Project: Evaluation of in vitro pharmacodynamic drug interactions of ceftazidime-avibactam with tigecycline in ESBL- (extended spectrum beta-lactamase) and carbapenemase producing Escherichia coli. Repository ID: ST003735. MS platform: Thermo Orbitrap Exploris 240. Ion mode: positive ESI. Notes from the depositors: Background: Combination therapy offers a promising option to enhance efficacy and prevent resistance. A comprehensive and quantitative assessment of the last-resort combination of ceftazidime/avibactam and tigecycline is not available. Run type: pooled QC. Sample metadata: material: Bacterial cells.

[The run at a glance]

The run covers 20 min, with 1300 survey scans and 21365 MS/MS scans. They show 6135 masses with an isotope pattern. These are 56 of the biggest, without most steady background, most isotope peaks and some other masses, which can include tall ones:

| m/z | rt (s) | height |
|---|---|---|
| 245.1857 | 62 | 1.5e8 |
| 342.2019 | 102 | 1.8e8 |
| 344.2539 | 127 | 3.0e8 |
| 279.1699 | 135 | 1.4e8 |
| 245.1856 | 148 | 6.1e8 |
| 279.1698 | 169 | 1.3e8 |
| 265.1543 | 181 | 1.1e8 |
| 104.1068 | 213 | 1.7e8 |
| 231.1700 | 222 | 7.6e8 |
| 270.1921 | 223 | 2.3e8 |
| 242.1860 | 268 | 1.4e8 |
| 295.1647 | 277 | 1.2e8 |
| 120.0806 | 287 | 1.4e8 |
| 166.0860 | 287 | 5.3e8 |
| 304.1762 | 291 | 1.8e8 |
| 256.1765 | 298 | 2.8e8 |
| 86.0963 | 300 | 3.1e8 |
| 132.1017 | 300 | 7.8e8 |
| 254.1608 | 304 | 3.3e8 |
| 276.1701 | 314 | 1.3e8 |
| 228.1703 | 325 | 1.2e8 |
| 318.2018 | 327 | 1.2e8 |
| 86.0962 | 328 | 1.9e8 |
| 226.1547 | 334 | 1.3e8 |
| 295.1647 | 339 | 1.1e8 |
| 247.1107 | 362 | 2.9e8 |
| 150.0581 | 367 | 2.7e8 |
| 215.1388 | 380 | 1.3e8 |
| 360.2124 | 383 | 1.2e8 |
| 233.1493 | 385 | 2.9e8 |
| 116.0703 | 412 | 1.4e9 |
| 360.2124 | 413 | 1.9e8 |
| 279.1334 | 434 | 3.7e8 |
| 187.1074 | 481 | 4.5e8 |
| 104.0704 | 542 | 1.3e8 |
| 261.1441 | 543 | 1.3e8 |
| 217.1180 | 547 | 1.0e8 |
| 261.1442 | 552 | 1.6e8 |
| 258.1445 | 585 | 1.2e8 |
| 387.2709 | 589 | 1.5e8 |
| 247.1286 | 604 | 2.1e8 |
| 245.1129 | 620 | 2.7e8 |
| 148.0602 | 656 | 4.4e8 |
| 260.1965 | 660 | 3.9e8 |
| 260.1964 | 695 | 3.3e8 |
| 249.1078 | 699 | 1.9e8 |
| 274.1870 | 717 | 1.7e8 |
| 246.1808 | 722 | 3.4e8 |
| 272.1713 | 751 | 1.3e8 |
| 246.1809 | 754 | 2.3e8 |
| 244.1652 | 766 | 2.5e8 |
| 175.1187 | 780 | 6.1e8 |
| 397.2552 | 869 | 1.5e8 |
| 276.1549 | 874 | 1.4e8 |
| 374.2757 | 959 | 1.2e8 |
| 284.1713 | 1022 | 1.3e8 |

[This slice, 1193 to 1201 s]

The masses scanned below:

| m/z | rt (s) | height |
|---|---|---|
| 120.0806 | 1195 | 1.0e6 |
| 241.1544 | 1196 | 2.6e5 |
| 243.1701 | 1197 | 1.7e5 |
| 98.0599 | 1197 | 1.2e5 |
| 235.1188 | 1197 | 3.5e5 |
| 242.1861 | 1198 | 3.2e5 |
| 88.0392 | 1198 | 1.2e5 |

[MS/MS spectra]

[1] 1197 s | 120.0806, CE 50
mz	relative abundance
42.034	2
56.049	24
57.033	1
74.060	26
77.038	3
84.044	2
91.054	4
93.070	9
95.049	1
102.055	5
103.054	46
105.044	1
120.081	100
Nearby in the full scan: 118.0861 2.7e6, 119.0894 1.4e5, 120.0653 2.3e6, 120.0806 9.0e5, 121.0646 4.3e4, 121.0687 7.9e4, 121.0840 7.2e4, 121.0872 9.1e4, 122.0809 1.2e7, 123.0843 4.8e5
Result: The ion is C8H10N+. May be an in-source fragment. (p = 1.00).
Peak assignments:
m/z 42.034 C2H4N+
m/z 56.049 C3H6N+
m/z 77.038 C6H5+
m/z 91.054 C7H7+
m/z 93.070 C7H9+
m/z 103.054 C8H7+
m/z 120.081 precursor

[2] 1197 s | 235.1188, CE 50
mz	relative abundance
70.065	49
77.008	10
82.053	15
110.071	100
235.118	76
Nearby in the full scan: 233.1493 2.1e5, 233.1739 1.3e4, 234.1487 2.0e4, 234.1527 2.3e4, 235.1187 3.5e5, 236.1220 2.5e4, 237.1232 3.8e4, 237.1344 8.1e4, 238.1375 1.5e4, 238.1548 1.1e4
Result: Best structure, with high confidence: Cyclo(his-pro), O=C1C(Cc2cnc[nH]2)N=C(O)C2CCCN12 (C11H14N4O2, [M+H]+). (p = 0.96). Class: Carboxylic acids and derivatives.
Peak assignments:
m/z 70.065 C4H8N+ pyrrolinium (proline/pyrrolidine immonium)
m/z 110.071 C5H8N3+ histidine immonium
m/z 235.118 precursor
Ranked candidates for C11H14N4O2 [M+H]+:
Cyclo(his-pro), O=C1C(Cc2cnc[nH]2)N=C(O)C2CCCN12, p=96%
none of these, p=4%

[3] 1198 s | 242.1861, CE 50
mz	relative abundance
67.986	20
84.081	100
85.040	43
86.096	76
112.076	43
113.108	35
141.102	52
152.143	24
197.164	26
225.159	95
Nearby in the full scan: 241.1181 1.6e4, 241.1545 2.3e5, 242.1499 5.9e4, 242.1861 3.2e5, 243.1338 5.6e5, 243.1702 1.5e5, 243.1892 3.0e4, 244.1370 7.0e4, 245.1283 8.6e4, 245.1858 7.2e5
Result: The ion is C12H24N3O2+. (p = 0.98).
Peak assignments:
m/z 84.081 C5H10N+
m/z 85.040 C3H5N2O+
m/z 86.096 C5H12N+
m/z 112.076 C6H10NO+
m/z 113.108 C6H13N2+
m/z 141.102 C7H13N2O+
m/z 152.143 C10H18N+
m/z 197.164 C11H21N2O+
m/z 225.159 C12H21N2O2+

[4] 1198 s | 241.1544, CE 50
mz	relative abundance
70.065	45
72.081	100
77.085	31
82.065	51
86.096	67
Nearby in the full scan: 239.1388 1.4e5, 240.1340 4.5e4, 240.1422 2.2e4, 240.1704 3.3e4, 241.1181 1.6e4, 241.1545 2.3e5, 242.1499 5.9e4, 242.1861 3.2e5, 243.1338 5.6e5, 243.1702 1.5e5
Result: The ion is C12H21N2O3+. (p = 1.00).
Peak assignments:
m/z 70.065 C4H8N+
m/z 72.081 C4H10N+
m/z 82.065 C5H8N+
m/z 86.096 C5H12N+

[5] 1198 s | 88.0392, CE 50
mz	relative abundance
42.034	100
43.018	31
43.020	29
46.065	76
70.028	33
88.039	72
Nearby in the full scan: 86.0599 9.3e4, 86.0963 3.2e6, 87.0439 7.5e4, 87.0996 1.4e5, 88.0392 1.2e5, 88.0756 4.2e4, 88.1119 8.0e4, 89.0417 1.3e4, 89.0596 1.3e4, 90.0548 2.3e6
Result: Ion C3H6NO2+, likely [M+H]+ of C3H5NO2; structure open. (p = 0.97).
Peak assignments:
m/z 42.034 C2H4N+
m/z 43.018 C2H3O+
m/z 70.028 C3H4NO+
m/z 88.039 precursor
Ranked candidates for C3H5NO2 [M+H]+:
Dehydroalanine, C=C(N)C(=O)O, p=8%
aziridine-2-carboxylic acid, O=C(O)C1CN1, p=4%
Pyruvamide, CC(=O)C(N)=O, p=4%
none of these, p=84%

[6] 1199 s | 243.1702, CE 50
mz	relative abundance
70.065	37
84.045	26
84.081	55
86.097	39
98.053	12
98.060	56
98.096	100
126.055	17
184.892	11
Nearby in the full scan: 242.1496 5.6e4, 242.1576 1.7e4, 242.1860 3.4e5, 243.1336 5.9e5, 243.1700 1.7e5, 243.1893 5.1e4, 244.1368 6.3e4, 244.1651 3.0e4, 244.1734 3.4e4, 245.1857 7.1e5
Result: The ion is C12H23N2O3+. (p = 0.96).
Peak assignments:
m/z 70.065 C4H8N+
m/z 84.045 C4H6NO+
m/z 84.081 C5H10N+
m/z 86.097 C5H12N+
m/z 98.060 C5H8NO+
m/z 98.096 C6H12N+
m/z 126.055 C6H8NO2+

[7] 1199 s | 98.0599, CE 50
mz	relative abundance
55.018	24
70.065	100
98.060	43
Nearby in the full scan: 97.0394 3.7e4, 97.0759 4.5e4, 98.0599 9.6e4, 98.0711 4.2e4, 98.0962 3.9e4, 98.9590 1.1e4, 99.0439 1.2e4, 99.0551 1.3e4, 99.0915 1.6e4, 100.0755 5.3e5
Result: The ion is C5H8NO+. (p = 1.00).
Peak assignments:
m/z 55.018 C3H3O+
m/z 70.065 C4H8N+
m/z 98.060 precursor

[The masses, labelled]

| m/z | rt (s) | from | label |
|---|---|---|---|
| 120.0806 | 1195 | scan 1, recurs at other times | C8H10N+ (perhaps background, or a peak's tail) |
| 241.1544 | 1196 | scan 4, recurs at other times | C12H21N2O3+ (perhaps background, or a peak's tail) |
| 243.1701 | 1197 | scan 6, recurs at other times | C12H23N2O3+ (perhaps background, or a peak's tail) |
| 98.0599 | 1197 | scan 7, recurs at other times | C5H8NO+ (perhaps background, or a peak's tail) |
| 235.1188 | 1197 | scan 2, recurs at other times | Cyclo(his-pro), C11H14N4O2 [M+H]+ (perhaps background, or a peak's tail) |
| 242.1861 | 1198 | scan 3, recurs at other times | C12H24N3O2+ (perhaps background, or a peak's tail) |
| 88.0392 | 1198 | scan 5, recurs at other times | probably C3H5NO2 [M+H]+ (perhaps background, or a peak's tail) |